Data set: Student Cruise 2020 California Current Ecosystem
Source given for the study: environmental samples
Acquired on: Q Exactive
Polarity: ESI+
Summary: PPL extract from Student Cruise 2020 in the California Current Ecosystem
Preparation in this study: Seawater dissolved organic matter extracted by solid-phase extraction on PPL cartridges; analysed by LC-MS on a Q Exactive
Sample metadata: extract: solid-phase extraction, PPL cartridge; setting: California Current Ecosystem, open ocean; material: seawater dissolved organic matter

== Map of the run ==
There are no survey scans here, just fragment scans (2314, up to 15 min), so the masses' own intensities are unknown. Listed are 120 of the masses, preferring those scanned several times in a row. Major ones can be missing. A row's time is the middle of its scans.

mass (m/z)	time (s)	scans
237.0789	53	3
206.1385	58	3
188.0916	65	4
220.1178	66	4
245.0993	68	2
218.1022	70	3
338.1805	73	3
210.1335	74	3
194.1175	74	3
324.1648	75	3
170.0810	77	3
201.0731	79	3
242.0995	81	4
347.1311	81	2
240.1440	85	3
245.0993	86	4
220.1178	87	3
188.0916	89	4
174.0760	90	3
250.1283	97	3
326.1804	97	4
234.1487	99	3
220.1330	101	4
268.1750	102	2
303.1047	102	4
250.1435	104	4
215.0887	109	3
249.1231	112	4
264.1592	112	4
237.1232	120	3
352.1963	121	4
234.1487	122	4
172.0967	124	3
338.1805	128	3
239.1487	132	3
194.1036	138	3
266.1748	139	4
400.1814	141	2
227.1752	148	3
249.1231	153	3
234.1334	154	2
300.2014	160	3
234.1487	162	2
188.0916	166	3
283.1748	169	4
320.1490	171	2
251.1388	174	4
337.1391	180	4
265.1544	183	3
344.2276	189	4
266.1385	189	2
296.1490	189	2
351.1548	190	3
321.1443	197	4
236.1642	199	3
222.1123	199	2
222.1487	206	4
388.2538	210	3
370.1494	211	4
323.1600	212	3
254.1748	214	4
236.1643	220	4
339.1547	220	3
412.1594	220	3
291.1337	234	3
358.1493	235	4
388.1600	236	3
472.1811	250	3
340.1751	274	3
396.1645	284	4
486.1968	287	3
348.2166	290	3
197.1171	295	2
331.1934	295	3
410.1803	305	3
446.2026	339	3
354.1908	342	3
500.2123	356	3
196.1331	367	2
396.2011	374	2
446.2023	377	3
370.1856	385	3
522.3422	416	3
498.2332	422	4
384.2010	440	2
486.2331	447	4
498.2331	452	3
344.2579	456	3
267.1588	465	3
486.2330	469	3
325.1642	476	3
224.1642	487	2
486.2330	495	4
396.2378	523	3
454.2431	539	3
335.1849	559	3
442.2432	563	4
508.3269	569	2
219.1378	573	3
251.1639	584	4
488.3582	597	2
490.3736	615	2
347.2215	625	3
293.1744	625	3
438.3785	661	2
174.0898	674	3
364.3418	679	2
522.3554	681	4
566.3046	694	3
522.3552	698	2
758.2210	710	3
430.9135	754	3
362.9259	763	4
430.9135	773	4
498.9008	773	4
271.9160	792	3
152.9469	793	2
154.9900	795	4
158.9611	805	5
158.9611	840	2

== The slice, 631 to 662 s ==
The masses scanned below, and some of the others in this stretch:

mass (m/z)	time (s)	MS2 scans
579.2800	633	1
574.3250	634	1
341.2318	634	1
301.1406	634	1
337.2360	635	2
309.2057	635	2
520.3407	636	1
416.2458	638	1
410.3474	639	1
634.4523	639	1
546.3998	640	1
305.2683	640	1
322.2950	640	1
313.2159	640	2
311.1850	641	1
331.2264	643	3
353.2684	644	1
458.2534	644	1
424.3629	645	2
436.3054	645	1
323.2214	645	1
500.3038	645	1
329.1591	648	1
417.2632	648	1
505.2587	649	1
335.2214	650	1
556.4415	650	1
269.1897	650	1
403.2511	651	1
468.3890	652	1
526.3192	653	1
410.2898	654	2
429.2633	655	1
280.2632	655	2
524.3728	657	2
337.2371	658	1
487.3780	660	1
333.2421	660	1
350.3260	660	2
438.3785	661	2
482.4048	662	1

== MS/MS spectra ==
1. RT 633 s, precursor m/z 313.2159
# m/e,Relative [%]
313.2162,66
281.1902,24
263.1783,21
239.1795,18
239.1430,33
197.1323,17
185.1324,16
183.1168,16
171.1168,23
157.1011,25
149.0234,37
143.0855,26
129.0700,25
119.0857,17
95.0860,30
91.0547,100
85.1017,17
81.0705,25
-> Composition C21H29O2+; not identified further. Estimated probability 1.00.
Peak assignments:
- 81.0705 = C6H9+
- 85.1017 = C6H13+
- 91.0547 = C7H7+
- 95.0860 = C7H11+
- 119.0857 = C9H11+ loss of C12H18O2
- 129.0700 = C10H9+ loss of C11H20O2
- 143.0855 = C11H11+ loss of C10H18O2
- 157.1011 = C12H13+ loss of C9H16O2
- 171.1168 = C13H15+ loss of C8H14O2
- 183.1168 = C14H15+ loss of C7H14O2
- 185.1324 = C14H17+ loss of C7H12O2
- 197.1323 = C15H17+ loss of C6H12O2
- 239.1430 = C17H19O+ loss of C4H10O
- 239.1795 = C18H23+ loss of C3H6O2
- 281.1902 = C20H25O+ loss of CH4O
- 313.2162 = precursor

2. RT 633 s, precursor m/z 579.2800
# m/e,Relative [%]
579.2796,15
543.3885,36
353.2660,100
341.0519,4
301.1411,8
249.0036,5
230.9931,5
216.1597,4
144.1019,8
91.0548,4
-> Ion formula probably C25H48NaO11S+.

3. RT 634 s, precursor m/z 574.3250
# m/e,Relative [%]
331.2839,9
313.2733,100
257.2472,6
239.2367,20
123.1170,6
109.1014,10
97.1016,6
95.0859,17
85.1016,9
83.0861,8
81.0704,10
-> Composition C25H52NO11S+; not identified further.

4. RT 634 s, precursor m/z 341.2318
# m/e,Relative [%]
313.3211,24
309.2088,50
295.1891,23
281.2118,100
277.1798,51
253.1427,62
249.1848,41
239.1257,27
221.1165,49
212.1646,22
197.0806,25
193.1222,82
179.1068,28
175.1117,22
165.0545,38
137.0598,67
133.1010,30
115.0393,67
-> Likely formula C19H32O5 ([M+H]+, ion C19H33O5+). Estimated probability 0.88.
Peak assignments:
- 115.0393 = C5H7O3+
- 133.1010 = C10H13+
- 137.0598 = C8H9O2+
- 165.0545 = C9H9O3+
- 175.1117 = C12H15O+
- 179.1068 = C11H15O2+ loss of C8H18O3
- 193.1222 = C12H17O2+ loss of C7H16O3
- 197.0806 = C10H13O4+ loss of C9H20O
- 249.1848 = C16H25O2+ loss of C3H8O3
- 277.1798 = C17H25O3+
- 281.2118 = C17H29O3+ loss of C2H4O2

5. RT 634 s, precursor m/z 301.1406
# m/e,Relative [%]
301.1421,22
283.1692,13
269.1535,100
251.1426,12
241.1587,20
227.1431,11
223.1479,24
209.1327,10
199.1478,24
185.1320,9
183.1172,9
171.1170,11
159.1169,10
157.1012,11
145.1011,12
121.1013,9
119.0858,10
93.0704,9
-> Likely formula C16H22O4 ([M+Na]+, ion C16H22NaO4+).

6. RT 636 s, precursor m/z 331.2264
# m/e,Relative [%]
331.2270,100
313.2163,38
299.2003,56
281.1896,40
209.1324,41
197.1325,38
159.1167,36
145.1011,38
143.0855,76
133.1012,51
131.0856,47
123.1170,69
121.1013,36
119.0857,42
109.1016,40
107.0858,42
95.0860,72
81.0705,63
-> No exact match. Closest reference: Iloprost, CC#CCC(C)C(O)C=CC1C(O)CC2CC(=CCCCC(=O)O)CC21 ([M+H-H2O]+ 343.2268), shifted by -12.0000 (-C). Ion formula C21H31O3+. The scaffold is a hypothesis.
Peak assignments:
- 81.0705 = C6H9+
- 95.0860 = C7H11+
- 107.0858 = C8H11+
- 109.1016 = C8H13+
- 119.0857 = C9H11+
- 121.1013 = C9H13+
- 123.1170 = C9H15+
- 131.0856 = C10H11+
- 133.1012 = C10H13+ loss of C11H18O3
- 143.0855 = C11H11+ loss of C10H20O3
- 145.1011 = C11H13+ loss of C10H18O3
- 159.1167 = C12H15+ loss of C9H16O3
- 197.1325 = C15H17+ loss of C6H14O3
- 313.2163 = C21H29O2+ loss of H2O
- 331.2270 = precursor

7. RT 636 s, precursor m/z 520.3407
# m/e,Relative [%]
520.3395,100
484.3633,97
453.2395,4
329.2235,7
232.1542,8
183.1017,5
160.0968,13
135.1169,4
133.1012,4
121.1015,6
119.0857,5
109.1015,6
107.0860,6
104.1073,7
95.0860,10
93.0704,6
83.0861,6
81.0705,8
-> By mass alone: 160.0968 C7H14NO3+, 121.1015 C9H13+, 119.0857 C9H11+, 109.1015 C8H13+, 107.0860 C8H11+, 104.1073 C5H14NO+, 95.0860 C7H11+, 93.0704 C7H9+, 83.0861 C6H11+, 81.0705 C6H9+.

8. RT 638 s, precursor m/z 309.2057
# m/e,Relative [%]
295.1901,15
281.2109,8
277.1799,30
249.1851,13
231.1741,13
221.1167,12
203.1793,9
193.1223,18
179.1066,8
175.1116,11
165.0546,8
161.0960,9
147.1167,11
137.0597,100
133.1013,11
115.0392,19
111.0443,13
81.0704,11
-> Likely formula C18H28O4 ([M+H]+, ion C18H29O4+). Estimated probability 0.78.
Peak assignments:
- 81.0704 = C6H9+
- 111.0443 = C6H7O2+ loss of C12H22O2
- 115.0392 = C5H7O3+ loss of C13H22O
- 133.1013 = C10H13+ loss of C8H16O4
- 137.0597 = C8H9O2+ loss of C10H20O2
- 147.1167 = C11H15+ loss of C7H14O4
- 161.0960 = C11H13O+ loss of C7H16O3
- 165.0546 = C9H9O3+ loss of C9H20O
- 175.1116 = C12H15O+ loss of C6H14O3
- 179.1066 = C11H15O2+ loss of C7H14O2
- 193.1223 = C12H17O2+ loss of C6H12O2
- 203.1793 = C15H23+ loss of C3H6O4
- 231.1741 = C16H23O+ loss of C2H6O3
- 249.1851 = C16H25O2+ loss of C2H4O2
- 277.1799 = C17H25O3+ loss of CH4O
- 281.2109 = C17H29O3+ loss of CO
- 295.1901 = C17H27O4+ loss of CH2

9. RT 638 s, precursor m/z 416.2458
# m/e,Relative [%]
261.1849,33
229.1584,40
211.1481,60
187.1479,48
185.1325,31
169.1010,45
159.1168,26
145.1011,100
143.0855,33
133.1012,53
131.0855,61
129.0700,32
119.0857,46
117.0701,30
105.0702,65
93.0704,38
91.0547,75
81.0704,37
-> Likely formula C21H34O5S ([M+NH4]+, ion C21H38NO5S+). Estimated probability 0.75.
Peak assignments:
- 81.0704 = C6H9+
- 91.0547 = C7H7+
- 93.0704 = C7H9+
- 105.0702 = C8H9+
- 117.0701 = C9H9+
- 119.0857 = C9H11+
- 129.0700 = C10H9+
- 131.0855 = C10H11+
- 133.1012 = C10H13+
- 143.0855 = C11H11+
- 145.1011 = C11H13+
- 159.1168 = C12H15+
- 169.1010 = C13H13+
- 185.1325 = C14H17+
- 187.1479 = C14H19+
- 211.1481 = C16H19+
- 261.1849 = C17H25O2+

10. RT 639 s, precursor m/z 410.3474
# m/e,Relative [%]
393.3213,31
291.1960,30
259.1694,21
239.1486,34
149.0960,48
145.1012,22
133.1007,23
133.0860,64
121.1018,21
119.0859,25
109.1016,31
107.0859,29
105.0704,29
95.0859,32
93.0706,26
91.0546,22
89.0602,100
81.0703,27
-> Tentatively 2-[2-[2-[2-(2-undecoxyethoxy)ethoxy]ethoxy]ethoxy]ethanol, CCCCCCCCCCCOCCOCCOCCOCCOCCO or a related isomer (C21H44O6, [M+NH4]+). This scan alone may not settle the call. Estimated probability 0.60.
Peak assignments:
- 81.0703 = C6H9+
- 91.0546 = C7H7+
- 93.0706 = C7H9+
- 95.0859 = C7H11+
- 105.0704 = C8H9+
- 107.0859 = C8H11+
- 109.1016 = C8H13+
- 119.0859 = C9H11+
- 121.1018 = C9H13+
- 133.1007 = C10H13+
- 145.1012 = C11H13+
- 149.0960 = C10H13O+
- 239.1486 = C10H23O6+ loss of C11H25N
- 393.3213 = C21H45O6+ loss of NH3

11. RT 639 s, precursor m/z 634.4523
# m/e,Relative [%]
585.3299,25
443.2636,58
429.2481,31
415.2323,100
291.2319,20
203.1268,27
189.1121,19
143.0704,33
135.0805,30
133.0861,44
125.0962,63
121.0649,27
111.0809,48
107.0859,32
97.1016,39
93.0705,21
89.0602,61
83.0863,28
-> Composition C33H64NO10+; not identified further. Estimated probability 1.00.
Peak assignments:
- 83.0863 = C6H11+
- 89.0602 = C4H9O2+
- 93.0705 = C7H9+
- 97.1016 = C7H13+
- 107.0859 = C8H11+
- 111.0809 = C7H11O+
- 121.0649 = C8H9O+
- 125.0962 = C8H13O+
- 133.0861 = C6H13O3+
- 135.0805 = C9H11O+
- 143.0704 = C7H11O3+
- 189.1121 = C9H17O4+
- 291.2319 = C19H31O2+

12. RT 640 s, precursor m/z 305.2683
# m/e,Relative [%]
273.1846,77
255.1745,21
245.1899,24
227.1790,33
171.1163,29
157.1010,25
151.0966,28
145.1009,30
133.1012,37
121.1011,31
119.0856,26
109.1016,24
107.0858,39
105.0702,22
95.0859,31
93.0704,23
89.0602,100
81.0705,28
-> Tentatively 2-[2-(2-undecoxyethoxy)ethoxy]ethanol, CCCCCCCCCCCOCCOCCOCCO or a related isomer (C17H36O4, [M+H]+). Estimated probability 0.51. Likely class: Organooxygen compounds.
Peak assignments:
- 81.0705 = C6H9+
- 93.0704 = C7H9+
- 95.0859 = C7H11+
- 105.0702 = C8H9+
- 107.0858 = C8H11+
- 109.1016 = C8H13+
- 119.0856 = C9H11+
- 121.1011 = C9H13+
- 133.1012 = C10H13+
- 151.0966 = C6H15O4+ loss of C11H22
Ranked candidates for C17H36O4 [M+H]+:
- 42% 2-[2-(2-undecoxyethoxy)ethoxy]ethanol, CCCCCCCCCCCOCCOCCOCCO
- 58% none of these

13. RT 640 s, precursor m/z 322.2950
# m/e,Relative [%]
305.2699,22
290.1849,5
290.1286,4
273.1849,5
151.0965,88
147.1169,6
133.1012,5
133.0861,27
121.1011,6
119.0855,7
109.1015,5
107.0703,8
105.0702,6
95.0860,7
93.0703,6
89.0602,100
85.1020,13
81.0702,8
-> Comes out with scan 12, and together they fit one molecule, C17H36O4, as [M+H]+ there and [M+NH4]+ here. Tentatively 2-[2-(2-undecoxyethoxy)ethoxy]ethanol, CCCCCCCCCCCOCCOCCOCCO or a related isomer (C17H36O4, [M+NH4]+). Estimated probability 0.66. Likely class: Organooxygen compounds.
Peak assignments:
- 81.0702 = C6H9+
- 85.1020 = C6H13+
- 93.0703 = C7H9+
- 95.0860 = C7H11+
- 105.0702 = C8H9+
- 107.0703 = C4H11O3+
- 109.1015 = C8H13+
- 119.0855 = C9H11+
- 121.1011 = C9H13+
- 133.1012 = C10H13+
- 147.1169 = C11H15+
- 151.0965 = C6H15O4+ loss of C11H25N
- 305.2699 = C17H37O4+ loss of NH3

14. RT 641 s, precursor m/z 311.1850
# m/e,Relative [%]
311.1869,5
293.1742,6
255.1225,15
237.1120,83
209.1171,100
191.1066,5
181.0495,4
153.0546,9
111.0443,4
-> Likely formula C17H26O5 ([M+H]+, ion C17H27O5+). Estimated probability 0.83.
Peak assignments:
- 111.0443 = C6H7O2+
- 153.0546 = C8H9O3+ loss of C9H18O2
- 181.0495 = C9H9O4+ loss of C8H18O
- 191.1066 = C12H15O2+ loss of C5H12O3
- 209.1171 = C12H17O3+ loss of C5H10O2
- 237.1120 = C13H17O4+ loss of C4H10O
- 255.1225 = C13H19O5+ loss of C4H8
- 311.1869 = precursor

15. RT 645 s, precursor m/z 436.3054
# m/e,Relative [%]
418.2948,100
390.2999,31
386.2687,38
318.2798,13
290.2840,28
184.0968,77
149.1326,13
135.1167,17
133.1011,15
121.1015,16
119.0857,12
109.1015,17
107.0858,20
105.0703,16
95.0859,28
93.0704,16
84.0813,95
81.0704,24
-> Composition C25H42NO5+; not identified further. Estimated probability 0.99.
Peak assignments:
- 81.0704 = C6H9+
- 84.0813 = C5H10N+
- 93.0704 = C7H9+
- 95.0859 = C7H11+
- 105.0703 = C8H9+
- 107.0858 = C8H11+
- 109.1015 = C8H13+
- 119.0857 = C9H11+
- 121.1015 = C9H13+
- 133.1011 = C10H13+
- 135.1167 = C10H15+
- 149.1326 = C11H17+
- 184.0968 = C9H14NO3+
- 290.2840 = C20H36N+ loss of C5H6O5
- 318.2798 = C21H36NO+ loss of C4H6O4
- 386.2687 = C24H36NO3+

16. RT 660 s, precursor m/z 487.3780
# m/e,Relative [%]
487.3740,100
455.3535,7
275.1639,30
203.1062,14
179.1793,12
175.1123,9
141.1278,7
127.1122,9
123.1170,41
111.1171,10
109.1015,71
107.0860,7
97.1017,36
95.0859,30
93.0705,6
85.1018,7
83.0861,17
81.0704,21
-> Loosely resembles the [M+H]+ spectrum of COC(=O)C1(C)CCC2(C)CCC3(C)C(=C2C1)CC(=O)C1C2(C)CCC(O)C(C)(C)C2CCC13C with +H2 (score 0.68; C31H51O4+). Ranked ion formulas (unconfirmed): C31H51O4+, score 0.82. If C31H51O4+: fragments: 455.3535 C30H47O3+, 275.1639 C17H23O3+, 203.1062 C13H15O2+, 179.1793 C13H23+, 175.1123 C12H15O+, 141.1278 C9H17O+, 127.1122 C8H15O+, 123.1170 C9H15+, 111.1171 C8H15+, 109.1015 C8H13+, 107.0860 C8H11+, 97.1017 C7H13+, 95.0859 C7H11+, 93.0705 C7H9+, 85.1018 C6H13+, 83.0861 C6H11+, 81.0704 C6H9+.

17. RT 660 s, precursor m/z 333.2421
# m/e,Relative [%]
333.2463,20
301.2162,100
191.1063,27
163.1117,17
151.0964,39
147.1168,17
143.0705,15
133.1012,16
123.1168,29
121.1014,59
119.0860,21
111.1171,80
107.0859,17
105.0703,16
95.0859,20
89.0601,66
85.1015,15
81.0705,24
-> Likely formula C21H32O3 ([M+H]+, ion C21H33O3+). Estimated probability 0.77.
Peak assignments:
- 81.0705 = C6H9+
- 85.1015 = C6H13+
- 95.0859 = C7H11+
- 105.0703 = C8H9+
- 107.0859 = C8H11+
- 111.1171 = C8H15+
- 119.0860 = C9H11+
- 121.1014 = C9H13+
- 123.1168 = C9H15+
- 133.1012 = C10H13+
- 143.0705 = C7H11O3+ loss of C14H22
- 147.1168 = C11H15+ loss of C10H18O3
- 163.1117 = C11H15O+ loss of C10H18O2
- 191.1063 = C12H15O2+ loss of C9H18O
- 301.2162 = C20H29O2+ loss of CH4O
- 333.2463 = precursor

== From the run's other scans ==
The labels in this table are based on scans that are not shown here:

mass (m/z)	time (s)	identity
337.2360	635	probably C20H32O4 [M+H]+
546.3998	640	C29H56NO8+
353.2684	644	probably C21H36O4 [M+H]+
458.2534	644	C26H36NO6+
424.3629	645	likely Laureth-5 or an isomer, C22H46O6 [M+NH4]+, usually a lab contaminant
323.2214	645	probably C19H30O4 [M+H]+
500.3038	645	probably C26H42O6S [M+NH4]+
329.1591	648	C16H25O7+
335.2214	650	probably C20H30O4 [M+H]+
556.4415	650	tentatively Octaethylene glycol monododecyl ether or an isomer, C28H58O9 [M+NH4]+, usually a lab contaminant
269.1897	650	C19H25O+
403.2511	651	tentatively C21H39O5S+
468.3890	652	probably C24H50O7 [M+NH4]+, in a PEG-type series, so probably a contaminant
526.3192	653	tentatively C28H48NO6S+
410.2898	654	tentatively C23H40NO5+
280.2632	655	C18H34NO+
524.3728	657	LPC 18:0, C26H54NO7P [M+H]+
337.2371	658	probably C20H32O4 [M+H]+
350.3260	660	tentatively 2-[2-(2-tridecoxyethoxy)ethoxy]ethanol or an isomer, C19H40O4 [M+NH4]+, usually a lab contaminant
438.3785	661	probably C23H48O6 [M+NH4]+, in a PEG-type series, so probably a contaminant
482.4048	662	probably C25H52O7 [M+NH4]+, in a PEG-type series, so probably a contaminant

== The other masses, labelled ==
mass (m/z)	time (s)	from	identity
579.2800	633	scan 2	tentatively C25H48NaO11S+
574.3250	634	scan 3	probably C25H52NO11S+
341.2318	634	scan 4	probably C19H32O5 [M+H]+
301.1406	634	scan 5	probably C16H22O4 [M+Na]+
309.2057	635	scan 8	probably C18H28O4 [M+H]+
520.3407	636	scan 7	unassigned
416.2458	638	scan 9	probably C21H34O5S [M+NH4]+
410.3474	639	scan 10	tentatively 2-[2-[2-[2-(2-undecoxyethoxy)ethoxy]ethoxy]ethoxy]ethanol or an isomer, C21H44O6 [M+NH4]+, usually a lab contaminant
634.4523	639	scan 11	C33H64NO10+
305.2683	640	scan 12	tentatively 2-[2-(2-undecoxyethoxy)ethoxy]ethanol or an isomer, C17H36O4 [M+H]+, usually a lab contaminant
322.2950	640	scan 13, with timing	probably [M+NH4]+ of the molecule that gives 305.2683 (tentatively 2-[2-(2-undecoxyethoxy)ethoxy]ethanol or an isomer), usually a lab contaminant
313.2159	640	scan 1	C21H29O2+
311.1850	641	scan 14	probably C17H26O5 [M+H]+
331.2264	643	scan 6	C21H31O3+
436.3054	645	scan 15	C25H42NO5+
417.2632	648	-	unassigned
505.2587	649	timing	probably [M+Na]+ of the molecule that gives 500.3038 (C26H42O6S)
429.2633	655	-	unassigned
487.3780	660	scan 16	unassigned
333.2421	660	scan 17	probably C21H32O3 [M+H]+

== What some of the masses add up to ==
- At 640 s, 2 masses probably come from one molecule, tentatively 2-[2-(2-undecoxyethoxy)ethoxy]ethanol or an isomer (C17H36O4), usually a lab contaminant: 305.2683 [M+H]+ and 322.2950 [M+NH4]+.
- At 645 s, 2 masses probably come from one molecule, C26H42O6S: 500.3038 [M+NH4]+ and 505.2587 [M+Na]+.